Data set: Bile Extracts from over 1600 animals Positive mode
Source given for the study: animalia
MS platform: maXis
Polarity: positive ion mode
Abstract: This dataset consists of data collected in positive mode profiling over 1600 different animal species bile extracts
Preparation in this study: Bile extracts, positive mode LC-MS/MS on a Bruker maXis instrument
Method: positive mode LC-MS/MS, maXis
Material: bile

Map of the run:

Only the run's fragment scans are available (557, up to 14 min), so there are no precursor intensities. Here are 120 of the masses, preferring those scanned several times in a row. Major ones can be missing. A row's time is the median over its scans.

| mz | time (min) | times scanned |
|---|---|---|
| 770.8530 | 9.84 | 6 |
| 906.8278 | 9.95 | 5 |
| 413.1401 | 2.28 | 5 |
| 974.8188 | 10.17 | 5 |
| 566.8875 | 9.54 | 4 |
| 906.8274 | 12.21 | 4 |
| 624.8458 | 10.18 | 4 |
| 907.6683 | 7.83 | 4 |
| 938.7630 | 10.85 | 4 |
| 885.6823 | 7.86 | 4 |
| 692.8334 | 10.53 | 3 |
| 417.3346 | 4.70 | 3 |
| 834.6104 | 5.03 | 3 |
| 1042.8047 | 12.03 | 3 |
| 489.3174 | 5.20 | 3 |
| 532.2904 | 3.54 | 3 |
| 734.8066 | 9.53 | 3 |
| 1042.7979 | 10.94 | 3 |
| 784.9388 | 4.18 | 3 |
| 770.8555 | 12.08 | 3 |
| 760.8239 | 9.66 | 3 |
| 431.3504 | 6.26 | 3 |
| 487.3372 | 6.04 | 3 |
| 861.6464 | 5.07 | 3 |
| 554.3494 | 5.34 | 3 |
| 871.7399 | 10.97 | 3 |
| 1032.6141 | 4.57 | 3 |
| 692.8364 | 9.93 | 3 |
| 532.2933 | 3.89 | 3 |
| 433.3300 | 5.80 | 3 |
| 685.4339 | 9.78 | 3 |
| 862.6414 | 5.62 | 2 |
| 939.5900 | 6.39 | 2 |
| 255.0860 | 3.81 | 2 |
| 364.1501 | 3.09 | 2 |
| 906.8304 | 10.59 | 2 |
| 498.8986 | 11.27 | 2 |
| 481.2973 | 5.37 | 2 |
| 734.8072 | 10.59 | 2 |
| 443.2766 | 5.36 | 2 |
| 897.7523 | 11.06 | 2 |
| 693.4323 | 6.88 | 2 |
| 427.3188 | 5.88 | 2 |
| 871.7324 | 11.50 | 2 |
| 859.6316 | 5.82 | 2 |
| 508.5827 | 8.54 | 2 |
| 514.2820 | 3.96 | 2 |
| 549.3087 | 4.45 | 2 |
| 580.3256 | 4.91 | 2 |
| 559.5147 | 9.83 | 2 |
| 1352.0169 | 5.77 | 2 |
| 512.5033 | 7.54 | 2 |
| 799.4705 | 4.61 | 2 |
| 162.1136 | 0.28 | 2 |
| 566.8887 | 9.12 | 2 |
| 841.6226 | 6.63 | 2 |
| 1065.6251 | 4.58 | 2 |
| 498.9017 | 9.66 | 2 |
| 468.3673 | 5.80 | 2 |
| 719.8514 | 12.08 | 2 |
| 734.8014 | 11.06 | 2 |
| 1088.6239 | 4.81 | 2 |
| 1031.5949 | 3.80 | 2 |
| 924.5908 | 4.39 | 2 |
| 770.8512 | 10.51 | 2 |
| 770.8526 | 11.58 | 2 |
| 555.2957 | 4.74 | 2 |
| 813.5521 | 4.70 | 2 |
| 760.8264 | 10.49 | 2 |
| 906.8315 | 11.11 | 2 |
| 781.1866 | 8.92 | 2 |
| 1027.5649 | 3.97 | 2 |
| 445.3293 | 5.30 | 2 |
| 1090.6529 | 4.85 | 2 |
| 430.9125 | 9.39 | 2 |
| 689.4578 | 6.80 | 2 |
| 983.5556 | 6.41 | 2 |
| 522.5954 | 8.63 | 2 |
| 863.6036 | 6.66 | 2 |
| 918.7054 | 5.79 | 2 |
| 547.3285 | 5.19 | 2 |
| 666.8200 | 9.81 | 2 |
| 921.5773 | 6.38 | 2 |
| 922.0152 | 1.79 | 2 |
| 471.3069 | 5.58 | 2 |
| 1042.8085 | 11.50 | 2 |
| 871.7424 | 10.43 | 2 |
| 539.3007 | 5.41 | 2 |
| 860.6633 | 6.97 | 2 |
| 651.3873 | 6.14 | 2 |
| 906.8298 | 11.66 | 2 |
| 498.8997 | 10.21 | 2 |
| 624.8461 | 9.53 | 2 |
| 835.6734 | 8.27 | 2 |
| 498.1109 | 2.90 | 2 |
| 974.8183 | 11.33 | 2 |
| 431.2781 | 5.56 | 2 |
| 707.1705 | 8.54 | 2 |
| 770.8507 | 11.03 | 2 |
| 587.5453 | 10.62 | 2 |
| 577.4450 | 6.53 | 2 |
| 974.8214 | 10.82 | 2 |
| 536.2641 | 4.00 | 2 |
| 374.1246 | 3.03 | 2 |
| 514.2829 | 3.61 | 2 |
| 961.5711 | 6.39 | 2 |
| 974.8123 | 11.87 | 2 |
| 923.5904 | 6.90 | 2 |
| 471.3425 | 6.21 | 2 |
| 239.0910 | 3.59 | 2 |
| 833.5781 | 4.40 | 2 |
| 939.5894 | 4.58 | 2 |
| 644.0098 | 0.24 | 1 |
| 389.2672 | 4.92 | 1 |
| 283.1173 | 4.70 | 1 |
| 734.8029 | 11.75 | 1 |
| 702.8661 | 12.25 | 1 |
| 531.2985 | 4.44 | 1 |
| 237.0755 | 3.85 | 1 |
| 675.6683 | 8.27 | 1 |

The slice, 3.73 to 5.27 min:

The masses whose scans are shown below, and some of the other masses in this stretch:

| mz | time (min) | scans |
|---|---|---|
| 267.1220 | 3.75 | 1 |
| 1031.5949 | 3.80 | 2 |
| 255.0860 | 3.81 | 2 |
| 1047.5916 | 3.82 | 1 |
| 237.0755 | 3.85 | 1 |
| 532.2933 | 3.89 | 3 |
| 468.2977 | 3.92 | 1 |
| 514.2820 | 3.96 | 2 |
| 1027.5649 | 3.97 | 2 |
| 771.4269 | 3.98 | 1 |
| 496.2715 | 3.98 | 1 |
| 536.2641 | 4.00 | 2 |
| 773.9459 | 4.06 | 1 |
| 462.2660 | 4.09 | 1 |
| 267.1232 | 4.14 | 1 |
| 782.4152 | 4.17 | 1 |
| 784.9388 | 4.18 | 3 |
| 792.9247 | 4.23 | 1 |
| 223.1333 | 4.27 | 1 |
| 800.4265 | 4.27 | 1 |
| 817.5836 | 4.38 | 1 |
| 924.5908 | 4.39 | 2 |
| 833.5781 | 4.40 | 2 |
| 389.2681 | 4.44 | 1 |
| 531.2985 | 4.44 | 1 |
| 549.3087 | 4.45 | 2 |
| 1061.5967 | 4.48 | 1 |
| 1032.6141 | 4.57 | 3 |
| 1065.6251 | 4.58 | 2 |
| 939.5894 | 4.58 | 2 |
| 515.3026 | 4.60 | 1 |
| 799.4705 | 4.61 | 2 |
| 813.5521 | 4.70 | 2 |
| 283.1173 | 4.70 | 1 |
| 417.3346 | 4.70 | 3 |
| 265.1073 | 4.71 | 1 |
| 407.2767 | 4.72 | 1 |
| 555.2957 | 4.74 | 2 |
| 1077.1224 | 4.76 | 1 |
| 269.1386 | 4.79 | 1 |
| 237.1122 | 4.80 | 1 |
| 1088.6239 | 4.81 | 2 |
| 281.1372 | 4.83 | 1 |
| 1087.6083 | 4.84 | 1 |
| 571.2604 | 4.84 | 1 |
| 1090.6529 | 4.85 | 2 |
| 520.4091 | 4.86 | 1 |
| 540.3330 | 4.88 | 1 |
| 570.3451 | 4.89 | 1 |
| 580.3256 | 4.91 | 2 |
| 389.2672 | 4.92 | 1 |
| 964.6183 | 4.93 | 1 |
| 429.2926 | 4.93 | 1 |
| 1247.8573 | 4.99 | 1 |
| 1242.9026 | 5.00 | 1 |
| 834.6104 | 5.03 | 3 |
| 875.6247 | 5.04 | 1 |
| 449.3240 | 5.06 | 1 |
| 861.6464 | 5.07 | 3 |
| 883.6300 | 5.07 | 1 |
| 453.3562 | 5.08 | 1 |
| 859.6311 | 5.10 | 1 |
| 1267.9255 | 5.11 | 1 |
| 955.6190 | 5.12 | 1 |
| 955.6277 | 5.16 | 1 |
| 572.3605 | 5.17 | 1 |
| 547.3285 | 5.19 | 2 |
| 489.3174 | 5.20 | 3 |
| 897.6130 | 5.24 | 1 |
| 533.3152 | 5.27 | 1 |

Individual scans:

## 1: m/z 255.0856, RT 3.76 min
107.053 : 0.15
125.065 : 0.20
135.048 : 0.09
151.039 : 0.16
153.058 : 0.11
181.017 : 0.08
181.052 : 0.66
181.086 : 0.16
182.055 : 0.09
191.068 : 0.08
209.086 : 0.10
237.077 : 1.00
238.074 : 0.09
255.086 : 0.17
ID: C12H15O6+; most likely C12H14O6 as [M+H]+. No structure assigned. Estimated probability 0.76.
Structure candidates for C12H14O6 [M+H]+, most likely first:
- 4-(4-hydroxy-6-oxo-5-propanoylpyran-2-yl)butanoic acid, CCC(=O)c1c(O)cc(CCCC(=O)O)oc1=O (0.23)
- Csypyrone B3, CC(=O)c1c(O)cc(CCCCC(=O)O)oc1=O (0.11)
- CC1OC1c1cc2c(c(=O)o1)C(O)C(O)C(C)O2 (0.09)
- something else (0.57)
Peak formulas, by exact mass:
- 255.086: C12H15O6+ (precursor)
- 237.077: C12H13O5+
- 181.086: C10H13O3+
- 181.052: C9H9O4+
- 151.039: C8H7O3+

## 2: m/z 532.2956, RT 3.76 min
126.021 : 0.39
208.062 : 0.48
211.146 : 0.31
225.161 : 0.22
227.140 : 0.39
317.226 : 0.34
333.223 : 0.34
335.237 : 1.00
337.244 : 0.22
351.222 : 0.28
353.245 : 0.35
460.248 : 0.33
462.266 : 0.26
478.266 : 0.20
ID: C26H46NO8S+; most likely C26H45NO8S as [M+H]+. No structure assigned. Estimated probability 0.77. Class: Steroids and steroid derivatives.
Structure candidates for C26H45NO8S [M+H]+, most likely first:
- CC(CCC(=O)NCCS(=O)(=O)O)C1CCC2C3C(O)CC4C(O)C(O)CCC4(C)C3CC(O)C12C (0.15)
- CC(CCC(=O)NCCS(=O)(=O)O)C1CCC2C3C(O)CC4CC(O)C(O)CC4(C)C3CC(O)C12C (in silico) (0.03)
- something else (0.82)
Peak formulas, by exact mass:
- 478.266: C26H40NO5S+
- 335.237: C24H31O+
- 317.226: C24H29+
- 126.021: C2H8NO3S+

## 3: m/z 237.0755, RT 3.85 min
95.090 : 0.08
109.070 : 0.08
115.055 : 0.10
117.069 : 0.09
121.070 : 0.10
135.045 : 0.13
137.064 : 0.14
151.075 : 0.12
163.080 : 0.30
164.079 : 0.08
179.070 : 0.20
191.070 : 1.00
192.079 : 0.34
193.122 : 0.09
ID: Elutes with scan 1, and together they fit one molecule, C12H14O6, as [M+H]+ there and [M+H-H2O]+ here. That would make the ion C12H13O5+.
Structure candidates for C12H12O5 [M+H]+, most likely first:
- Radicinin, CC=Cc1cc2c(c(=O)o1)C(=O)C(O)C(C)O2 (0.27)
- something else (0.73)
Peak formulas, by exact mass:
- 191.070: C11H11O3+
- 179.070: C10H11O3+
- 151.075: C9H11O2+
- 135.045: C8H7O2+
- 117.069: C9H9+
- 115.055: C9H7+

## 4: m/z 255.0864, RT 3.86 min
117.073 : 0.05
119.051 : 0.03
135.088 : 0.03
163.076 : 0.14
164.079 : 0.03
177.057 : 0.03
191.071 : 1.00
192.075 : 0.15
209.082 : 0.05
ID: Tentative composition C12H15O6+. Estimated probability 0.76.
Peak formulas, by exact mass:
- 209.082: C11H13O4+
- 191.071: C11H11O3+
- 163.076: C10H11O2+

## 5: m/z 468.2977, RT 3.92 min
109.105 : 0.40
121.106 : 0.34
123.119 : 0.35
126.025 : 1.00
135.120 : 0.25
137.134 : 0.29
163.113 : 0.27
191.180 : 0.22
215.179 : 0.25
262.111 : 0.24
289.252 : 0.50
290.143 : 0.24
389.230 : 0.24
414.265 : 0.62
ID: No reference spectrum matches. No formula scored well. Small ions: 137.134 C10H17+, 123.119 C9H15+.

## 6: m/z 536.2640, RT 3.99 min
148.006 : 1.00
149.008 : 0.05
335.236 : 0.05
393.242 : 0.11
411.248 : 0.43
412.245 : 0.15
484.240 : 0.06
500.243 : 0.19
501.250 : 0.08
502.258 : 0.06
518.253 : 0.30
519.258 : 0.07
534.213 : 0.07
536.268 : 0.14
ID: [M+Na]+ of C26H43NO7S; a weak lead is CC(CCC(=O)NCCS(=O)(=O)O)C1CCC2C3C(O)CC4CC(O)CCC4(C)C3CC(=O)C12C or something close to it. Estimated probability 0.60. Class: Steroids and steroid derivatives.
Peak formulas, by exact mass:
- 536.268: C26H43NNaO7S+ (precursor)
- 518.253: C26H41NNaO6S+
- 411.248: C24H36NaO4+

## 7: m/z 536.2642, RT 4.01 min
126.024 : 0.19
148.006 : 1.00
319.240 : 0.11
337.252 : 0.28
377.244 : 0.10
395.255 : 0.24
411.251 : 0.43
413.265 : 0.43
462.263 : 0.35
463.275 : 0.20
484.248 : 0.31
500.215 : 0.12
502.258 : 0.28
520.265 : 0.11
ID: [M+Na]+ of C26H43NO7S; a weak lead is CC(CCC(=O)NCCS(=O)(=O)O)C1CCC2C3C(O)CC4CC(O)CCC4(C)C3CC(=O)C12C or something close to it. Estimated probability 0.57.
Peak formulas, by exact mass:
- 462.263: C24H41NNaO4S+
- 413.265: C24H38NaO4+
- 411.251: C24H36NaO4+
- 395.255: C24H36NaO3+

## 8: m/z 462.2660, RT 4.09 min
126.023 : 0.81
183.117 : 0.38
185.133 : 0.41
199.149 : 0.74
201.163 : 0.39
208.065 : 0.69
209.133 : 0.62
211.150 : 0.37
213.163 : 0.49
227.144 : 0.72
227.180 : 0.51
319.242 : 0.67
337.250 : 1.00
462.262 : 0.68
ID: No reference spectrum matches. No formula scored well.

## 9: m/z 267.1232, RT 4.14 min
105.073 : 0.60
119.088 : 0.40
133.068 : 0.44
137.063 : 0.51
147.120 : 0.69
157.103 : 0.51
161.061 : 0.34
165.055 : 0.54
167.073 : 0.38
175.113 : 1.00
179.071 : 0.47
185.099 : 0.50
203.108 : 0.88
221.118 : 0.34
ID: Tentative composition C14H19O5+. Estimated probability 0.86.
Peak formulas, by exact mass:
- 221.118: C13H17O3+
- 203.108: C13H15O2+
- 185.099: C13H13O+
- 179.071: C10H11O3+
- 175.113: C12H15O+
- 165.055: C9H9O3+
- 161.061: C10H9O2+
- 157.103: C12H13+

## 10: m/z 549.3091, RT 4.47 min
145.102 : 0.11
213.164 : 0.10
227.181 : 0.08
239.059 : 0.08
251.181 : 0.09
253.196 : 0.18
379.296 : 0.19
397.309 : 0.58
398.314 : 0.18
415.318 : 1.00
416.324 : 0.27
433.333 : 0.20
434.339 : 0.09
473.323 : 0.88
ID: Ion formula C27H49O9S+; adduct and structure open. A better scan would help confirm this. Much of the strong signal is not assigned to this ion.

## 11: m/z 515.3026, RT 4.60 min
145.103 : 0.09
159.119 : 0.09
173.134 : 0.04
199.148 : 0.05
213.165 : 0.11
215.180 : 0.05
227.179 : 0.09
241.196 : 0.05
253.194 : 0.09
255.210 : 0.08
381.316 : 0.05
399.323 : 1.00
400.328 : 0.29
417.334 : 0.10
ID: Ion formula C27H47O7S+; adduct and structure open. Much of the strong signal is not assigned to this ion.

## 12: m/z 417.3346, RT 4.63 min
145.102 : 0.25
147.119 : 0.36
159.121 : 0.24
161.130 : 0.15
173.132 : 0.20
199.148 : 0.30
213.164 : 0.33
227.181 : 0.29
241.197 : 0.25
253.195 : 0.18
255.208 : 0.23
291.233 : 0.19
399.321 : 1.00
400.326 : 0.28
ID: Ion formula C27H45O3+; adduct and structure open. Estimated probability 1.00. Class: Steroids and steroid derivatives.
Peak formulas, by exact mass:
- 291.233: C19H31O2+
- 241.197: C18H25+
- 227.181: C17H23+
- 213.164: C16H21+
- 199.148: C15H19+
- 173.132: C13H17+
- 147.119: C11H15+
- 145.102: C11H13+

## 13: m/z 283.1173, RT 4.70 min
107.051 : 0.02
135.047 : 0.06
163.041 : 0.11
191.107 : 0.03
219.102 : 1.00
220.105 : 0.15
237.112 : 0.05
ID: C14H19O6+; most likely C14H18O6 as [M+H]+. No structure assigned. Estimated probability 0.76.
Peak formulas, by exact mass:
- 237.112: C13H17O4+
- 219.102: C13H15O3+
- 163.041: C9H7O3+

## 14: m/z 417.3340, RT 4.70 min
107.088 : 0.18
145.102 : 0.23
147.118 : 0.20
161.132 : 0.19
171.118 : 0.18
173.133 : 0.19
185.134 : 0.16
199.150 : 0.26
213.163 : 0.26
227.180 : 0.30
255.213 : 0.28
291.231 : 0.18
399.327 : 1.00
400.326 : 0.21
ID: Ion formula C27H45O3+; adduct and structure open. A better scan would help confirm this. Estimated probability 0.98.
Peak formulas, by exact mass:
- 399.327: C27H43O2+
- 291.231: C19H31O2+
- 255.213: C19H27+
- 227.180: C17H23+
- 213.163: C16H21+
- 199.150: C15H19+
- 185.134: C14H17+
- 173.133: C13H17+
- 171.118: C13H15+
- 161.132: C12H17+
- 147.118: C11H15+
- 145.102: C11H13+
- 107.088: C8H11+

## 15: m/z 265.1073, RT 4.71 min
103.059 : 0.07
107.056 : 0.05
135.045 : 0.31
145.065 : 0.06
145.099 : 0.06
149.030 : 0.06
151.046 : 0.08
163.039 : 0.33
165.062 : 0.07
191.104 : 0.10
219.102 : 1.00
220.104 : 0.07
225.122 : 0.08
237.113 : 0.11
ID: Elutes with scan 13, and the two masses fit one molecule, C14H18O6, as [M+H]+ there and [M+H-H2O]+ here. That would make the ion C14H17O5+.
Peak formulas, by exact mass:
- 237.113: C13H17O4+
- 219.102: C13H15O3+
- 163.039: C9H7O3+
- 145.065: C10H9O+
- 135.045: C8H7O2+

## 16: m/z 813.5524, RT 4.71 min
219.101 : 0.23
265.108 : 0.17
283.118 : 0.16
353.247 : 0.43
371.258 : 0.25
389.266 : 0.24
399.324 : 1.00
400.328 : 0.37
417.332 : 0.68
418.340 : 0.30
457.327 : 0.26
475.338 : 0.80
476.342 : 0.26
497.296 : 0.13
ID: Ion formula C48H77O10+; adduct and structure open. A better scan would help confirm this.

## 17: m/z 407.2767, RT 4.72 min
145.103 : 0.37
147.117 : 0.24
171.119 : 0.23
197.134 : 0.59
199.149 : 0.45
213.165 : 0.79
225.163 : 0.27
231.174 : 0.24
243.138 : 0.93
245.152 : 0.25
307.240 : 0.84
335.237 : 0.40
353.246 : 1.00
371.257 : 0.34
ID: 3-alpha-7-beta-12-keto, C24H38O5, [M+H]+, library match (level 2). SMILES CC(CCC(=O)O)C1CCC2C3C(O)CC4CC(O)CCC4(C)C3CC(=O)C12C. Belongs to Lipids and lipid-like molecules / Steroids and steroid derivatives.
Peak formulas, by exact mass:
- 371.257: C24H35O3+
- 353.246: C24H33O2+
- 335.237: C24H31O+
- 307.240: C23H31+
- 245.152: C16H21O2+
- 231.174: C16H23O+
- 213.165: C16H21+
- 199.149: C15H19+
- 197.134: C15H17+
- 171.119: C13H15+
- 147.117: C11H15+
- 145.103: C11H13+

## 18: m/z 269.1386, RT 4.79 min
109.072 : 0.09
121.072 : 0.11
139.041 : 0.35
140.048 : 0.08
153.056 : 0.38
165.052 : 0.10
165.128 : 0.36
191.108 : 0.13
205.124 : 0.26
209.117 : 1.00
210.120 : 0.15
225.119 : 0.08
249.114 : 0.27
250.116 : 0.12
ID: C14H21O5+; most likely C14H20O5 as [M+H]+. No structure assigned. Estimated probability 0.76.
Structure candidates for C14H20O5 [M+H]+, most likely first:
- CCCCCc1oc(CCC(=O)O)c(C(=O)O)c1C (0.15)
- 2-(2-carboxyethyl)-4,5-dipropylfuran-3-carboxylic acid, CCCc1oc(CCC(=O)O)c(C(=O)O)c1CCC (0.06)
- something else (0.79)
Peak formulas, by exact mass:
- 209.117: C12H17O3+
- 205.124: C13H17O2+
- 191.108: C12H15O2+
- 165.128: C11H17O+
- 153.056: C8H9O3+
- 139.041: C7H7O3+

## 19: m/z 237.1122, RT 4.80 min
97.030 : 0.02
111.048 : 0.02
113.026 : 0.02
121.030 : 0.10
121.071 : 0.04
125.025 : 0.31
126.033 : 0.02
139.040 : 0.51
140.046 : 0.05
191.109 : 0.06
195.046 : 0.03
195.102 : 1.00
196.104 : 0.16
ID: Level 4: C13H16O4 | [M+H]+.
Peak formulas, by exact mass:
- 195.102: C11H15O3+
- 191.109: C12H15O2+
- 139.040: C7H7O3+
- 125.025: C6H5O3+
- 121.030: C7H5O2+

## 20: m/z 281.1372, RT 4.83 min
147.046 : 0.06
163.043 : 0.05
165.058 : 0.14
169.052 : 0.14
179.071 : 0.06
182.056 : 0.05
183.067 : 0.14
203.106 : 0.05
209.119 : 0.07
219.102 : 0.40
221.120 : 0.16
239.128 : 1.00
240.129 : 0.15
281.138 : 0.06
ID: Tentative composition C15H21O5+. Estimated probability 0.86.
Peak formulas, by exact mass:
- 281.138: C15H21O5+ (precursor)
- 239.128: C13H19O4+
- 221.120: C13H17O3+
- 219.102: C13H15O3+
- 209.119: C12H17O3+
- 203.106: C13H15O2+
- 183.067: C9H11O4+
- 179.071: C10H11O3+
- 169.052: C8H9O4+
- 147.046: C9H7O2+

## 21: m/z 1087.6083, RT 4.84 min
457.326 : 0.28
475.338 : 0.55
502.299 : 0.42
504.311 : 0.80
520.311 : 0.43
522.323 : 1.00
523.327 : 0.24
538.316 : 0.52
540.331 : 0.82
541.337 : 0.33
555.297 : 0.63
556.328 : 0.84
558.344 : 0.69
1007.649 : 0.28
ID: Ion formula C54H96NaO16S2+; adduct and structure open. A better scan would help confirm this. Much of the strong signal is not assigned to this ion.

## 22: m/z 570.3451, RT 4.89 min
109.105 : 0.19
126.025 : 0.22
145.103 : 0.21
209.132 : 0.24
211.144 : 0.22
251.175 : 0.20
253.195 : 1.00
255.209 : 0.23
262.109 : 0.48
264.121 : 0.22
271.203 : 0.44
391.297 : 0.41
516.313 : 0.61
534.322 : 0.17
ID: C30H52NO7S+; most likely C30H51NO7S as [M+H]+. No structure assigned. Estimated probability 0.74. Class: Steroids and steroid derivatives.
Peak formulas, by exact mass:
- 534.322: C30H48NO5S+
- 516.313: C30H46NO4S+
- 391.297: C28H39O+
- 255.209: C19H27+
- 253.195: C19H25+
- 209.132: C16H17+
- 145.103: C11H13+

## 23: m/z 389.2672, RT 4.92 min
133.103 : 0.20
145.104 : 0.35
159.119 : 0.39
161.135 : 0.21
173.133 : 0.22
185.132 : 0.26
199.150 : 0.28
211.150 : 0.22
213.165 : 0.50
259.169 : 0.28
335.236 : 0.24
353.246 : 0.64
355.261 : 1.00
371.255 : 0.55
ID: Ion formula C24H37O4+; adduct and structure open. Estimated probability 1.00. Class: Steroids and steroid derivatives.
Peak formulas, by exact mass:
- 371.255: C24H35O3+
- 353.246: C24H33O2+
- 335.236: C24H31O+
- 259.169: C17H23O2+
- 213.165: C16H21+
- 211.150: C16H19+
- 199.150: C15H19+
- 185.132: C14H17+
- 173.133: C13H17+
- 161.135: C12H17+
- 159.119: C12H15+
- 145.104: C11H13+
- 133.103: C10H13+

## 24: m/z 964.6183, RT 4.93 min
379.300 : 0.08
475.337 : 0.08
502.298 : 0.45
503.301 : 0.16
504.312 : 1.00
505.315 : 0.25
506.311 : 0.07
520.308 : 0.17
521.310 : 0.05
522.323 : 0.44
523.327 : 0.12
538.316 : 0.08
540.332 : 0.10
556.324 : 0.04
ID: Tentative composition C54H87NNaO12+. Another ion of the same compound would help confirm this. Estimated probability 0.80.

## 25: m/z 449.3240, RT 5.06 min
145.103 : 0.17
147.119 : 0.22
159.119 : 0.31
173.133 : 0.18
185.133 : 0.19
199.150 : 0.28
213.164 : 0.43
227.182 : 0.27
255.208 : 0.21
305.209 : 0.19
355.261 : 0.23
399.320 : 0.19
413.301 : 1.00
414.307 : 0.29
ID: Ion formula C27H45O5+; adduct and structure open. Estimated probability 1.00. Class: Steroids and steroid derivatives.
Peak formulas, by exact mass:
- 355.261: C24H35O2+
- 305.209: C19H29O3+
- 227.182: C17H23+
- 213.164: C16H21+
- 199.150: C15H19+
- 185.133: C14H17+
- 173.133: C13H17+
- 159.119: C12H15+
- 147.119: C11H15+
- 145.103: C11H13+

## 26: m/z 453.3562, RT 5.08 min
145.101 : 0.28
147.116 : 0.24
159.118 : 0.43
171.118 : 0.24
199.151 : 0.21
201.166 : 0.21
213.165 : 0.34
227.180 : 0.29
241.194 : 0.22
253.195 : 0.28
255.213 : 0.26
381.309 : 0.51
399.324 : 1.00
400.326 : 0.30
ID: [M+H]+ of C27H48O5; probably Latimerol, CC(CCCC(CO)CO)C1CCC2C3C(O)CC4CC(O)CCC4(C)C3CC(O)C12C or a near isomer. Estimated probability 0.87. Class: Steroids and steroid derivatives.
Peak formulas, by exact mass:
- 399.324: C27H43O2+
- 241.194: C18H25+
- 227.180: C17H23+
- 213.165: C16H21+
- 201.166: C15H21+
- 199.151: C15H19+
- 171.118: C13H15+
- 159.118: C12H15+
- 147.116: C11H15+
- 145.101: C11H13+

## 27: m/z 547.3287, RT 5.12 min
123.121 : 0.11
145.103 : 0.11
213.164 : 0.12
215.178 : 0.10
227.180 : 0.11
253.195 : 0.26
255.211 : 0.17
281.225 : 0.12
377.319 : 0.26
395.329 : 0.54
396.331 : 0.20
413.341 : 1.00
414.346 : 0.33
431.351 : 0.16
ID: C28H51O8S+; most likely C28H50O8S as [M+H]+. No structure assigned.

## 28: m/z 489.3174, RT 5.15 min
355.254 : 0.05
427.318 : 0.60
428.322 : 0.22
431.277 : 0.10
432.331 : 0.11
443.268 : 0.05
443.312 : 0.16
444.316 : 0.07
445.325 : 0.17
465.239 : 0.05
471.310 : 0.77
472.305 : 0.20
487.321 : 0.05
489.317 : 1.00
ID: C27H46NaO6+; most likely C27H46O6 as [M+Na]+. No structure assigned. Estimated probability 0.89. Class: Steroids and steroid derivatives. A better scan would help confirm this.
Peak formulas, by exact mass:
- 489.317: C27H46NaO6+ (precursor)
- 471.310: C27H44NaO5+
- 443.312: C26H44NaO4+
- 427.318: C26H44NaO3+

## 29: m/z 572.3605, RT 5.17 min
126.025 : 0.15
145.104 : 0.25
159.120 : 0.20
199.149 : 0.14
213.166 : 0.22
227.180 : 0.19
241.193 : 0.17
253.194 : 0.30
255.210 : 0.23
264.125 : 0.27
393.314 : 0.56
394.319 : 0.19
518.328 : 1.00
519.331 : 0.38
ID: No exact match. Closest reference: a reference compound, CC(CCC(O)C(C)C(=O)NCCS(=O)(=O)O)C1CCC2C3C(O)CC4CC(O)CCC4(C)C3CC(O)C12C ([M+H-H2O]+ 556.3303), shifted by +16.0313 (+CH4). That gives C30H54NO7S+. The link is tentative.
Peak formulas, by exact mass:
- 518.328: C30H48NO4S+
- 393.314: C28H41O+
- 255.210: C19H27+
- 253.194: C19H25+
- 241.193: C18H25+
- 227.180: C17H23+
- 199.149: C15H19+
- 159.120: C9H19S+
- 145.104: C8H17S+

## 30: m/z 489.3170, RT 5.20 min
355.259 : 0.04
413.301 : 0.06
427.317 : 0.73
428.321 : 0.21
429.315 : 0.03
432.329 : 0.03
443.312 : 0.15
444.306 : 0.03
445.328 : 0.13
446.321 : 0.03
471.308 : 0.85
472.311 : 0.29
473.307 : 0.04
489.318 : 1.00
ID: C27H46NaO6+; most likely C27H46O6 as [M+Na]+. No structure assigned. Estimated probability 0.97. Class: Steroids and steroid derivatives.
Structure candidates for C27H46O6 [M+Na]+, most likely first:
- CC(CCC(O)C(C)C(=O)O)C1CCC2C3C(O)CC4CC(O)CCC4(C)C3CC(O)C12C (0.07)
- CC(CCCC(C)(O)C(=O)O)C1CCC2C3C(O)CC4CC(O)CCC4(C)C3CC(O)C12C (0.05)
- something else (0.88)
Peak formulas, by exact mass:
- 489.318: C27H46NaO6+ (precursor)
- 471.308: C27H44NaO5+
- 445.328: C26H46NaO4+
- 443.312: C26H44NaO4+
- 427.317: C26H44NaO3+
- 413.301: C25H42NaO3+
- 355.259: C22H36NaO2+

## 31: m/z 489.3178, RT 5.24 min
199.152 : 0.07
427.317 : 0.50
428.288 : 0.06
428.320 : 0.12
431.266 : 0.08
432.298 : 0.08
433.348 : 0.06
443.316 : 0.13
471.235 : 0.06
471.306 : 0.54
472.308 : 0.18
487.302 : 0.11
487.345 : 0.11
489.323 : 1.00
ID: C27H46NaO6+; most likely C27H46O6 as [M+Na]+. No structure assigned. Estimated probability 0.92. Class: Steroids and steroid derivatives. A better scan would help confirm this.
Structure candidates for C27H46O6 [M+Na]+, most likely first:
- CC(CCC(O)C(C)C(=O)O)C1CCC2C3C(O)CC4CC(O)CCC4(C)C3CC(O)C12C (0.07)
- CC(CCCC(C)(O)C(=O)O)C1CCC2C3C(O)CC4CC(O)CCC4(C)C3CC(O)C12C (0.05)
- something else (0.88)
Peak formulas, by exact mass:
- 489.323: C27H46NaO6+ (precursor)
- 471.306: C27H44NaO5+
- 443.316: C26H44NaO4+
- 427.317: C26H44NaO3+

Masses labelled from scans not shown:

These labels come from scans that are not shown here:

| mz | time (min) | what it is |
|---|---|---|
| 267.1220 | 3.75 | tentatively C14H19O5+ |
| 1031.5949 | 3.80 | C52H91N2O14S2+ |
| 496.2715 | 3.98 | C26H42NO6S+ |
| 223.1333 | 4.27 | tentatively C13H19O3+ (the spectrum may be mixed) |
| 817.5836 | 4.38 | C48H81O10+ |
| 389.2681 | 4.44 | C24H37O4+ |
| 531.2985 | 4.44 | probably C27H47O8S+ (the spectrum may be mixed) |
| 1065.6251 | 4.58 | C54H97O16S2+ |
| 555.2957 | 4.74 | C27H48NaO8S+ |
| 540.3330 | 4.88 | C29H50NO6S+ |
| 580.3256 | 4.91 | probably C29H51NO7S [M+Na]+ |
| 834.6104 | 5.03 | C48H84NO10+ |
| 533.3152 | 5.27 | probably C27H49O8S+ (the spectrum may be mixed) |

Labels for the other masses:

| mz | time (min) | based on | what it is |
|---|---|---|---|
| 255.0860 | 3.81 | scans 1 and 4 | probably C12H14O6 [M+H]+ |
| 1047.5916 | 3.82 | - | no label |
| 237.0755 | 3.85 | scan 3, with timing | probably [M+H-H2O]+ of the molecule that gives 255.0860 (C12H14O6) |
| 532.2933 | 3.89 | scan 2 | probably C26H45NO8S [M+H]+ |
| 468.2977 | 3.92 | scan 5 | no label |
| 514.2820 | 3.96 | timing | probably [M+H]+ of the molecule that gives 536.2641 (C26H43NO7S) |
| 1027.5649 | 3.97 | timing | probably [2M+H]+ of the molecule that gives 536.2641 (C26H43NO7S) |
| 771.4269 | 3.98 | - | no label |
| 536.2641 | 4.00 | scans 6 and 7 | tentatively CC(CCC(=O)NCCS(=O)(=O)O)C1CCC2C3C(O)CC4CC(O)CCC4(C)C3CC(=O)C12C or an isomer, C26H43NO7S [M+Na]+ |
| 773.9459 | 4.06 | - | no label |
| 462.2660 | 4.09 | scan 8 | no label |
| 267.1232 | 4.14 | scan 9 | tentatively C14H19O5+ |
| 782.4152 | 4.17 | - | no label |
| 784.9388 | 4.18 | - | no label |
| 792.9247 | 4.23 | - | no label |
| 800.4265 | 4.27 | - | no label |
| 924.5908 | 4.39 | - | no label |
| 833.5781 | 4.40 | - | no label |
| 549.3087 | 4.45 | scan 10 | probably C27H49O9S+ (the spectrum may be mixed) |
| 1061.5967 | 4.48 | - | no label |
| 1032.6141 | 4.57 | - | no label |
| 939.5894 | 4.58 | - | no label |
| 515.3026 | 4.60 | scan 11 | probably C27H47O7S+ (the spectrum may be mixed) |
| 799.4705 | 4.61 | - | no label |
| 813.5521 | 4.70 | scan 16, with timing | probably [2M+H]+ of the molecule that gives 407.2767 (putatively 3-alpha-7-beta-12-keto) |
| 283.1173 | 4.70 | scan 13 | probably C14H18O6 [M+H]+ |
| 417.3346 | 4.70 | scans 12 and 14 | C27H45O3+ |
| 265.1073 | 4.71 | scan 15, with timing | probably [M+H-H2O]+ of the molecule that gives 283.1173 (C14H18O6) |
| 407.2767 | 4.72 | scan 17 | putatively 3-alpha-7-beta-12-keto, C24H38O5 [M+H]+ |
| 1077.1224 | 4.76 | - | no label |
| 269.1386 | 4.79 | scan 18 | probably C14H20O5 [M+H]+ |
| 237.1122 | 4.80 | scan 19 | probably C13H16O4 [M+H]+ |
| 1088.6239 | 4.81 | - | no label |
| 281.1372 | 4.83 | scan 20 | tentatively C15H21O5+ |
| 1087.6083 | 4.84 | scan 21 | probably C54H96NaO16S2+ (the spectrum may be mixed) |
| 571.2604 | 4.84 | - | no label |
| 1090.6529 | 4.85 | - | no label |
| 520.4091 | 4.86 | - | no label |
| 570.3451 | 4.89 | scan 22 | probably C30H51NO7S [M+H]+ |
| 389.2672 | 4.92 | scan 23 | C24H37O4+ |
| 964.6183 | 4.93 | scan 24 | tentatively C54H87NNaO12+ |
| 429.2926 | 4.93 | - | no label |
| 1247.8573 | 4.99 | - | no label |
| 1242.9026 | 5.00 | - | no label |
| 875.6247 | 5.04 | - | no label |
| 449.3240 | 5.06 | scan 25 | C27H45O5+ |
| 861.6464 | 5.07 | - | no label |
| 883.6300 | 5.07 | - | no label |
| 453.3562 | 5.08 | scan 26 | likely Latimerol or an isomer, C27H48O5 [M+H]+ |
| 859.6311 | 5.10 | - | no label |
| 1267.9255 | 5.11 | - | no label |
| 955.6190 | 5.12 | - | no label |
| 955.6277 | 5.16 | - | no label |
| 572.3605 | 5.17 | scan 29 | C30H54NO7S+ |
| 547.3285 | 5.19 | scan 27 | probably C28H50O8S [M+H]+ |
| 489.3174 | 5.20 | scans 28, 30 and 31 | probably C27H46O6 [M+Na]+ |
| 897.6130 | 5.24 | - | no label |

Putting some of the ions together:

- At 3.81 min, 2 masses probably come from one molecule, C12H14O6: 255.0860 [M+H]+ and 237.0755 [M+H-H2O]+.
- At 4.00 min, 3 masses probably come from one molecule, tentatively CC(CCC(=O)NCCS(=O)(=O)O)C1CCC2C3C(O)CC4CC(O)CCC4(C)C3CC(=O)C12C or an isomer (C26H43NO7S): 536.2641 [M+Na]+, 514.2820 [M+H]+ and 1027.5649 [2M+H]+.
- At 4.70 min, 2 masses probably come from one molecule, C14H18O6: 283.1173 [M+H]+ and 265.1073 [M+H-H2O]+.
- At 4.72 min, 2 masses probably come from one molecule, putatively 3-alpha-7-beta-12-keto (C24H38O5): 407.2767 [M+H]+ and 813.5521 [2M+H]+.